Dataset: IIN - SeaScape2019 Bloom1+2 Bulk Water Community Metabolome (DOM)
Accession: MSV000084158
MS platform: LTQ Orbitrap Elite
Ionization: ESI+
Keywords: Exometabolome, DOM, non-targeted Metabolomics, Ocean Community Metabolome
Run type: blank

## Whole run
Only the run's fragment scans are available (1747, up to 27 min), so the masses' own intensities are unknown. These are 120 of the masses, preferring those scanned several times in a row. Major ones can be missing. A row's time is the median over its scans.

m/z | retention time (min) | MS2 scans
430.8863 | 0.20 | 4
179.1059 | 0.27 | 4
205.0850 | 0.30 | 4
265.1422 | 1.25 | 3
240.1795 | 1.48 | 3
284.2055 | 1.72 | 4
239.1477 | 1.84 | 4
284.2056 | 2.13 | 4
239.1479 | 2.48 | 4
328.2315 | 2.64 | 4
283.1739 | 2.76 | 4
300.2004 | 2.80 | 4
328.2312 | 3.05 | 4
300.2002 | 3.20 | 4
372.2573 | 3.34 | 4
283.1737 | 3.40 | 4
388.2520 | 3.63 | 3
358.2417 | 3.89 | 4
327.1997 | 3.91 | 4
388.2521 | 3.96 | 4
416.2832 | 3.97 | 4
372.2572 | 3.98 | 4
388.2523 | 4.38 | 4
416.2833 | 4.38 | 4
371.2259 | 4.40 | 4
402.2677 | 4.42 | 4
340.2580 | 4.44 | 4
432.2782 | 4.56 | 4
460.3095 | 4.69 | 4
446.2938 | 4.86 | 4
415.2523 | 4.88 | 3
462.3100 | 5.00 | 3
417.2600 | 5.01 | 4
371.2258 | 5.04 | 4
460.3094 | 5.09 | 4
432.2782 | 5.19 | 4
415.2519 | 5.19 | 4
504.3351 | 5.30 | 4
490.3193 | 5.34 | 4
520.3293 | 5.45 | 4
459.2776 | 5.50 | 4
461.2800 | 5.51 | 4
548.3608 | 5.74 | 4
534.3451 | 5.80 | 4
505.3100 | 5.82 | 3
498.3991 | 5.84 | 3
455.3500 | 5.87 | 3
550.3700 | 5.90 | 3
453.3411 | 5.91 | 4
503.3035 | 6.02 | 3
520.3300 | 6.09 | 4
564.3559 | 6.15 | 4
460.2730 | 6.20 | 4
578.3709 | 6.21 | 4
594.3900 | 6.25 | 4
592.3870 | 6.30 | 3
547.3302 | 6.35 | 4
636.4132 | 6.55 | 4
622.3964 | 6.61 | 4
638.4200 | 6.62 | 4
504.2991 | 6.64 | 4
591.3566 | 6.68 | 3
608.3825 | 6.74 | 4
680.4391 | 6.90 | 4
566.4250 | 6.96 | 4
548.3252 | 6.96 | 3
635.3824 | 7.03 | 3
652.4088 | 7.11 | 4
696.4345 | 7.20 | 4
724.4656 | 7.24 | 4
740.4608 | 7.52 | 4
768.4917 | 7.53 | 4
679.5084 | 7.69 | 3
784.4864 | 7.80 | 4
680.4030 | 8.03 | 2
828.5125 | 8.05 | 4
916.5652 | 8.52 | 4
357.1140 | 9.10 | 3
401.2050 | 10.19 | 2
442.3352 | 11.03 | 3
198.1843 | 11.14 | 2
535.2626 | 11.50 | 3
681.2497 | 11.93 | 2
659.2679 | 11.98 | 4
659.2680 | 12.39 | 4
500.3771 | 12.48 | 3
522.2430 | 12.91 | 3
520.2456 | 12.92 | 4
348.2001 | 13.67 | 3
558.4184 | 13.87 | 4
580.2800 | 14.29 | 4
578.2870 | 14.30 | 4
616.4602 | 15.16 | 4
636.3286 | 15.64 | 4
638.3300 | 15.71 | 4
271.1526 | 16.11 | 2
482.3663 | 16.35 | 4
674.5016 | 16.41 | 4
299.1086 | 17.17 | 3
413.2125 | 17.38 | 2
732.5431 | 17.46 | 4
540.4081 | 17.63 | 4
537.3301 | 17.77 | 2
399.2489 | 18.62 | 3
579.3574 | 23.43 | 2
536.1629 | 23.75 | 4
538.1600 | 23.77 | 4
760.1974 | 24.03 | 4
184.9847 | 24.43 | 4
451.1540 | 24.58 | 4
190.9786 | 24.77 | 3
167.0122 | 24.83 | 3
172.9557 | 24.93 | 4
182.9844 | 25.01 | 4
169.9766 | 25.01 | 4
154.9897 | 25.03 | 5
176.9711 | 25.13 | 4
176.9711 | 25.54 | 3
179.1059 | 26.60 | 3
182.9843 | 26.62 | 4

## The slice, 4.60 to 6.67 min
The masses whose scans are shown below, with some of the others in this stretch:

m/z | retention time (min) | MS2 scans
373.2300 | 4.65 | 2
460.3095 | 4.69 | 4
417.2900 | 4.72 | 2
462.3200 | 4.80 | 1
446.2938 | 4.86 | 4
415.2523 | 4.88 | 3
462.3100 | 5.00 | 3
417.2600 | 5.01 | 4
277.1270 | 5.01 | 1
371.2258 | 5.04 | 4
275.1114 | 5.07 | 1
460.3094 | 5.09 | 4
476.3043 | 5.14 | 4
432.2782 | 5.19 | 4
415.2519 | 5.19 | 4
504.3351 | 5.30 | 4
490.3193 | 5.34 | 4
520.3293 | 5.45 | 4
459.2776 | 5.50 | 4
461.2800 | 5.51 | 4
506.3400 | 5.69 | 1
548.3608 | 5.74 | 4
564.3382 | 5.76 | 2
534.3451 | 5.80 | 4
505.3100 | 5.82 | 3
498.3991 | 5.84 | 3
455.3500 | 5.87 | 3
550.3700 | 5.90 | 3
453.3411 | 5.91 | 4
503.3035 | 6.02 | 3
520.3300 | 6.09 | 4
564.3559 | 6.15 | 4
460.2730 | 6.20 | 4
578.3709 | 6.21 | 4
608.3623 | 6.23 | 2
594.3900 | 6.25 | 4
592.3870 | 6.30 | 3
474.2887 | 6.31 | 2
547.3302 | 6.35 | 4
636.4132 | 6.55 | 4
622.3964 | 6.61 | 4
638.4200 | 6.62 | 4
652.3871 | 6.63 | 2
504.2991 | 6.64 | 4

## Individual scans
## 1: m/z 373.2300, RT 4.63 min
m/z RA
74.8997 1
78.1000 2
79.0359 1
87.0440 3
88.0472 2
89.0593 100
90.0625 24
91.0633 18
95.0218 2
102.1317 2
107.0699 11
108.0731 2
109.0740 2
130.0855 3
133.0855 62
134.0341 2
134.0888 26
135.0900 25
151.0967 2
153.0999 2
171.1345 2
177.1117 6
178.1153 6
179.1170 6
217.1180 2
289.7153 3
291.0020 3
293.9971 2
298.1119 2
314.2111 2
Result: Low-mass fragments fit 133.0855 C6H13O3+, 107.0699 C4H11O3+, 89.0593 C4H9O2+. Possible markers: 133.0855 (polyethylene glycol unit), 89.0593 (polyethylene glycol unit).

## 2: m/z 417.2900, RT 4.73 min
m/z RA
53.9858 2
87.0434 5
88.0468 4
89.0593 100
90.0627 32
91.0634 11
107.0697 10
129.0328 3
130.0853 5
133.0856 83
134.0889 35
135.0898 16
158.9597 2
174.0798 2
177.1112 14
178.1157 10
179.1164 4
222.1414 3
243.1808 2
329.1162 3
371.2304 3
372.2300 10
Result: Low-mass fragments fit 133.0856 C6H13O3+, 107.0697 C4H11O3+, 89.0593 C4H9O2+. Possible markers: 133.0856 (polyethylene glycol unit), 89.0593 (polyethylene glycol unit).

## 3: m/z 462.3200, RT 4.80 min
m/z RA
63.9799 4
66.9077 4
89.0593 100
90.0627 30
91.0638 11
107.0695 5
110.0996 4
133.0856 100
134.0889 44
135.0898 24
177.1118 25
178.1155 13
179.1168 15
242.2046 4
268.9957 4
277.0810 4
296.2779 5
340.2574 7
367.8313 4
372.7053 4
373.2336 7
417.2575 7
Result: Low-mass fragments fit 133.0856 C6H13O3+, 89.0593 C4H9O2+. Possible markers: 133.0856 (polyethylene glycol unit), 89.0593 (polyethylene glycol unit).

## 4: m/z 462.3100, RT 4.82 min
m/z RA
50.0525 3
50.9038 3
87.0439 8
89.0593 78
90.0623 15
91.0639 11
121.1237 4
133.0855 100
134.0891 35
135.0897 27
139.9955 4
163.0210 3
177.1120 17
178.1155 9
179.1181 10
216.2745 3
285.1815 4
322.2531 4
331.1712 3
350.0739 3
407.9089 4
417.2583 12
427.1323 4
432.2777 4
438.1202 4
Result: Low-mass fragments fit 133.0855 C6H13O3+, 89.0593 C4H9O2+, 87.0439 C4H7O2+. Possible markers: 133.0855 (polyethylene glycol unit), 89.0593 (polyethylene glycol unit).

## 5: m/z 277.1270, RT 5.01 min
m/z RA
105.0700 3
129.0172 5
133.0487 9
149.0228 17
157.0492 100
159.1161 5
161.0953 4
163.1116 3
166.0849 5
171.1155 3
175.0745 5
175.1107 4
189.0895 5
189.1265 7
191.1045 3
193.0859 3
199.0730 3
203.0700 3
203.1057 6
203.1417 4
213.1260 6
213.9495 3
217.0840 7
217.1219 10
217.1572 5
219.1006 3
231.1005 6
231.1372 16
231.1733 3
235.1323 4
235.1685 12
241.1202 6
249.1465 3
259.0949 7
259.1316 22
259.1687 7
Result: [M+H]+ of C12H20O7; probably Triethyl citrate, CCOC(=O)CC(O)(CC(=O)OCC)C(=O)OCC or a near isomer. Estimated probability 0.77.
Peak formulas, by exact mass: 129.0172: C5H5O4+ | 133.0487: C5H9O4+ | 149.0228: C8H5O3+ | 157.0492: C7H9O4+ | 161.0953: C11H13O+ | 175.0745: C11H11O2+
Structure candidates for C12H20O7 [M+H]+, most likely first: Triethyl citrate, CCOC(=O)CC(O)(CC(=O)OCC)C(=O)OCC, p=0.30 | diethyl 3-hydroxy-3-(2-methoxyacetyl)pentanedioate, CCOC(=O)CC(O)(CC(=O)OCC)C(=O)COC, p=0.03 | something else, p=0.67

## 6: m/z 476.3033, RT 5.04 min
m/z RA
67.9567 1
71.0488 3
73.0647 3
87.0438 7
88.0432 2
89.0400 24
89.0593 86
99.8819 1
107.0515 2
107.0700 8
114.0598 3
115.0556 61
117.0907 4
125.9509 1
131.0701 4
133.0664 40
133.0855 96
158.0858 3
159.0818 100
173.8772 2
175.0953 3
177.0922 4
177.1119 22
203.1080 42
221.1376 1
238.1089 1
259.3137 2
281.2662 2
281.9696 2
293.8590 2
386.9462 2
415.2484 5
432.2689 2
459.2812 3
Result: The ion is C20H46NO11+. This scan alone may not settle the call.

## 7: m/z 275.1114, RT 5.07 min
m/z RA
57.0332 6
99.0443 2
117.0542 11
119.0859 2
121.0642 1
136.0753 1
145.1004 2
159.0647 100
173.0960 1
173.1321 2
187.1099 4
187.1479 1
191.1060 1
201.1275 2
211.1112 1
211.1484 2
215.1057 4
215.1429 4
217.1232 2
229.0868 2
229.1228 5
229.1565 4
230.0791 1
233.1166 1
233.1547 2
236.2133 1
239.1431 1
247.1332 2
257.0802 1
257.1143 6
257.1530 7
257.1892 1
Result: Tentative composition C12H19O7+. Estimated probability 0.57.
Peak formulas, by exact mass: 57.0332: C3H5O+ | 117.0542: C5H9O3+ | 159.0647: C7H11O4+
Structure candidates for C12H18O7 [M+H]+, most likely first: 2,3-diacetyloxypropyl 4-oxopentanoate, CC(=O)CCC(=O)OCC(COC(C)=O)OC(C)=O, p=0.09 | CC(=O)CCC(=O)OC(COC(C)=O)COC(C)=O (in silico), p=0.08 | something else, p=0.83

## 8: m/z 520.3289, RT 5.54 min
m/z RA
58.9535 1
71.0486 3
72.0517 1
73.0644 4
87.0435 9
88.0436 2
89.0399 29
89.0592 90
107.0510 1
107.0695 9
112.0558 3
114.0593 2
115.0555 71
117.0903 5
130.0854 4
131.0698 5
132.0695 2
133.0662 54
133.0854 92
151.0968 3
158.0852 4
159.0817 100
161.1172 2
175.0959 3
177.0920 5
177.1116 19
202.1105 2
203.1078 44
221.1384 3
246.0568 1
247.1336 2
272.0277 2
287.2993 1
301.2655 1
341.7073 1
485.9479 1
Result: The ion is C22H50NO12+.

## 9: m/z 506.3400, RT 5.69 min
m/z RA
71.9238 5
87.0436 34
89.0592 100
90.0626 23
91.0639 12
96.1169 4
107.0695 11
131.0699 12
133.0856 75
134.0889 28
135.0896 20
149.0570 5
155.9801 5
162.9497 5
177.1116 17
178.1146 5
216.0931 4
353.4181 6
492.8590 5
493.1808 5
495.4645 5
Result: Low-mass fragments fit 133.0856 C6H13O3+, 131.0699 C6H11O3+, 107.0695 C4H11O3+, 89.0592 C4H9O2+, 87.0436 C4H7O2+. Possible markers: 133.0856 (polyethylene glycol unit), 89.0592 (polyethylene glycol unit).

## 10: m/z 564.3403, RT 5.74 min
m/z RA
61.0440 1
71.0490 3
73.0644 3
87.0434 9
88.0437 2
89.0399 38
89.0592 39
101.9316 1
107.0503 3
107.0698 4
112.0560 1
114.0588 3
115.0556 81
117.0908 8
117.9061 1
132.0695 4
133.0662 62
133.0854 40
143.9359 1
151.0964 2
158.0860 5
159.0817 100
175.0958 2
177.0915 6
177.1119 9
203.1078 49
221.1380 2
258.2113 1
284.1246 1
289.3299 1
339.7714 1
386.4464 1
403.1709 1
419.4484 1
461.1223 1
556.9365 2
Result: Low-mass fragments fit 133.0854 C6H13O3+, 117.0908 C6H13O2+, 89.0592 C4H9O2+, 87.0434 C4H7O2+. Possible markers: 133.0854 (polyethylene glycol unit), 89.0592 (polyethylene glycol unit).

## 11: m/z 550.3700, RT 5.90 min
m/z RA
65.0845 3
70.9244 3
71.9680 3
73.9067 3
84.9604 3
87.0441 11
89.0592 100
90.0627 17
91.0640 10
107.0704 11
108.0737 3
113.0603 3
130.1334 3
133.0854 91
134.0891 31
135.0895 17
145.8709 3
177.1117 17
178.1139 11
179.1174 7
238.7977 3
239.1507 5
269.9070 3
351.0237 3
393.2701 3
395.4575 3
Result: Low-mass fragments fit 133.0854 C6H13O3+, 107.0704 C4H11O3+, 89.0592 C4H9O2+, 87.0441 C4H7O2+. Possible markers: 133.0854 (polyethylene glycol unit), 89.0592 (polyethylene glycol unit).

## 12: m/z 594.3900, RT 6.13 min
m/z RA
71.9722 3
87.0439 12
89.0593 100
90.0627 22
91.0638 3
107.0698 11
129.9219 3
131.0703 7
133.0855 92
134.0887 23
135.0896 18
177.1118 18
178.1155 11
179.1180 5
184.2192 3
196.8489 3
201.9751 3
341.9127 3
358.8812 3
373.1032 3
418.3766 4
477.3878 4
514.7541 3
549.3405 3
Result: Low-mass fragments fit 133.0855 C6H13O3+, 131.0703 C6H11O3+, 107.0698 C4H11O3+, 89.0593 C4H9O2+, 87.0439 C4H7O2+. Possible markers: 133.0855 (polyethylene glycol unit), 89.0593 (polyethylene glycol unit).

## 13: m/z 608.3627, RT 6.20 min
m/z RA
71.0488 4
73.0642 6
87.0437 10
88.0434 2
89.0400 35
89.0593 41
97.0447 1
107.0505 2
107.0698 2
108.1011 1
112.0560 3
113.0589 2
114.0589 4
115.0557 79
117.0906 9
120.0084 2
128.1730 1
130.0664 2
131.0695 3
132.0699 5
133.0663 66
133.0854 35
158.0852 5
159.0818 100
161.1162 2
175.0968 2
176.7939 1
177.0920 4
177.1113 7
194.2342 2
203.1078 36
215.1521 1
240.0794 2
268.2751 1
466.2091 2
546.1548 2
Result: Low-mass fragments fit 133.0854 C6H13O3+, 117.0906 C6H13O2+, 89.0593 C4H9O2+, 87.0437 C4H7O2+, 73.0642 C4H9O+. Possible markers: 133.0854 (polyethylene glycol unit), 89.0593 (polyethylene glycol unit).

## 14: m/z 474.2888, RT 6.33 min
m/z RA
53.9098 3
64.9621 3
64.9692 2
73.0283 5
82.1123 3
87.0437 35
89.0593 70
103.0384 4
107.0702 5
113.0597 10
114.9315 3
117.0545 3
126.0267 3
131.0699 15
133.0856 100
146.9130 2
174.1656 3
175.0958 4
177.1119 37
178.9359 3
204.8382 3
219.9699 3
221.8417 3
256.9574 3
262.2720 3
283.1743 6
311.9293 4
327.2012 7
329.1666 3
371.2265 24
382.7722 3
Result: Likely formula C20H40O11 ([M+NH4]+, ion C20H44NO11+). Estimated probability 0.87.
Peak formulas, by exact mass: 73.0283: C3H5O2+ | 87.0437: C4H7O2+ | 89.0593: C4H9O2+ | 103.0384: C4H7O3+ | 107.0702: C4H11O3+ | 113.0597: C6H9O2+ | 131.0699: C6H11O3+ | 133.0856: C6H13O3+ | 177.1119: C8H17O4+ | 283.1743: C12H27O7+ | 327.2012: C14H31O8+ | 371.2265: C16H35O9+
Structure candidates for C20H40O11 [M+NH4]+, most likely first: O=C(O)CCCOCCOCCOCCOCCOCCOCCOCCOCCO (in silico), p=0.07 | COC(=O)CCOCCOCCOCCOCCOCCOCCOCCOCCO, p=0.06 | something else, p=0.87

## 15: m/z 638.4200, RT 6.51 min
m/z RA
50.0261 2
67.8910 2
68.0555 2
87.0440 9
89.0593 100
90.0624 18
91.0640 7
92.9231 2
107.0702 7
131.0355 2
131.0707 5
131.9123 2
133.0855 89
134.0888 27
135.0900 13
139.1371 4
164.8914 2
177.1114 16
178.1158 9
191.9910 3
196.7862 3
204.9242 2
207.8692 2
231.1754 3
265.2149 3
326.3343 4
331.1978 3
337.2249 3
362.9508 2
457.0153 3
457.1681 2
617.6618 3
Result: Likely formula C28H58O14 ([M+NH4]+, ion C28H62NO14+). Estimated probability 0.76. Likely class: Organooxygen compounds. The selected precursor is its M+2 isotope peak.

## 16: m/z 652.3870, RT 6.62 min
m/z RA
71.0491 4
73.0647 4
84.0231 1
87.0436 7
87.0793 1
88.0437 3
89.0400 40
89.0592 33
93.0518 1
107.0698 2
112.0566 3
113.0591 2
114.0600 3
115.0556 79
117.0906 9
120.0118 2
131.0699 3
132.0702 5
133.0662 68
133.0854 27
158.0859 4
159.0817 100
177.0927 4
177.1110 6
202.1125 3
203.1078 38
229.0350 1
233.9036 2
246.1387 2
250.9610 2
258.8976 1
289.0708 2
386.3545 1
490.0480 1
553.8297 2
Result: Low-mass fragments fit 133.0854 C6H13O3+, 117.0906 C6H13O2+, 89.0592 C4H9O2+, 87.0436 C4H7O2+. Possible markers: 133.0854 (polyethylene glycol unit), 89.0592 (polyethylene glycol unit).

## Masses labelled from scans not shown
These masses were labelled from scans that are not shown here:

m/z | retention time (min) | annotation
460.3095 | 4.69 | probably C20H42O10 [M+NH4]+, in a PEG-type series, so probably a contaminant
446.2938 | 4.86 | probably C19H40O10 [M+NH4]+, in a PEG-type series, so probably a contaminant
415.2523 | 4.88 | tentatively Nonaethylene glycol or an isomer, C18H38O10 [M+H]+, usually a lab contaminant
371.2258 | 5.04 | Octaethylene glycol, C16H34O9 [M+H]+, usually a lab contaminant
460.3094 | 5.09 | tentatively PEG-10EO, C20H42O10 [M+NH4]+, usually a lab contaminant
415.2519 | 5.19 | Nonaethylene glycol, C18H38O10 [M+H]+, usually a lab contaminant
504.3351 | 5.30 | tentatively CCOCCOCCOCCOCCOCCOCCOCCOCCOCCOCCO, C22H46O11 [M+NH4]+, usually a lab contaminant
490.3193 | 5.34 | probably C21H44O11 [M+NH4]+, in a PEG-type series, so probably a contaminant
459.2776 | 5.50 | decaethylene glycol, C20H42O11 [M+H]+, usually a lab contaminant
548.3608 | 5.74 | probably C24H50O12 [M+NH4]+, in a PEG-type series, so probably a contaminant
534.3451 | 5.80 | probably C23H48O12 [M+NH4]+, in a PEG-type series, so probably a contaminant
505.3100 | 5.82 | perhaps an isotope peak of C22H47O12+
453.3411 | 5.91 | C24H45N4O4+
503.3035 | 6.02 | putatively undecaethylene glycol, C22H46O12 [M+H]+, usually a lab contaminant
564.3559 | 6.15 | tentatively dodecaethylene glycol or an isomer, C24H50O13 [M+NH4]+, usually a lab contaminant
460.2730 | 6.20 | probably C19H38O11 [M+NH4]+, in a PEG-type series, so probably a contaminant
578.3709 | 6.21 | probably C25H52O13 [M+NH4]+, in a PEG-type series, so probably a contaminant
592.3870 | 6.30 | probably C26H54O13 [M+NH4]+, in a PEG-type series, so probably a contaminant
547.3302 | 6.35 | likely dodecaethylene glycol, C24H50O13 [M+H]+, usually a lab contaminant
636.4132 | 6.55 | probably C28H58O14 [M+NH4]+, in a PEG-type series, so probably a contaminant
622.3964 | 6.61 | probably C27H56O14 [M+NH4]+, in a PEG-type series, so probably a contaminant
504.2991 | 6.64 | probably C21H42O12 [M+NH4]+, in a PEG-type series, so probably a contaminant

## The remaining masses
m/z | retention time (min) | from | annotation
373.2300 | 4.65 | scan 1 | no label
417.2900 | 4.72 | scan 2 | no label
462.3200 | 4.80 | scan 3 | no label
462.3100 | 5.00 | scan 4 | no label
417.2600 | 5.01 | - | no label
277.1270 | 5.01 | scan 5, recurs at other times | likely Triethyl citrate or an isomer, C12H20O7 [M+H]+, usually a lab contaminant (perhaps background, or a peak's tail)
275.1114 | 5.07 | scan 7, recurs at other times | tentatively C12H19O7+ (perhaps background, or a peak's tail)
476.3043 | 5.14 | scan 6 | probably C20H46NO11+
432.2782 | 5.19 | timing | probably [M+NH4]+ of the molecule that gives 415.2519 (Nonaethylene glycol), usually a lab contaminant
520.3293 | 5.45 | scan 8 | probably C22H50NO12+, in a PEG-type series, so probably a contaminant
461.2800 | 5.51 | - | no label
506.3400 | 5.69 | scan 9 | no label
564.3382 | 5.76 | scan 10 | no label
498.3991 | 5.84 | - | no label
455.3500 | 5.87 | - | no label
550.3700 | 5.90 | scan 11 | no label
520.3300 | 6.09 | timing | probably [M+NH4]+ of the molecule that gives 503.3035 (putatively undecaethylene glycol), usually a lab contaminant
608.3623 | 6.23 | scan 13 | no label
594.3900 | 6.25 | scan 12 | no label
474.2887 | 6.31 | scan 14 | probably C20H40O11 [M+NH4]+
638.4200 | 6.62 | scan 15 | perhaps an isotope peak of C28H62NO14+
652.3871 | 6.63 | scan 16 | no label

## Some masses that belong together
- At 5.19 min, 2 masses probably come from one molecule, Nonaethylene glycol (C18H38O10), usually a lab contaminant: 415.2519 [M+H]+ and 432.2782 [M+NH4]+.
- At 6.02 min, 2 masses probably come from one molecule, putatively undecaethylene glycol (C22H46O12), usually a lab contaminant: 503.3035 [M+H]+ and 520.3300 [M+NH4]+.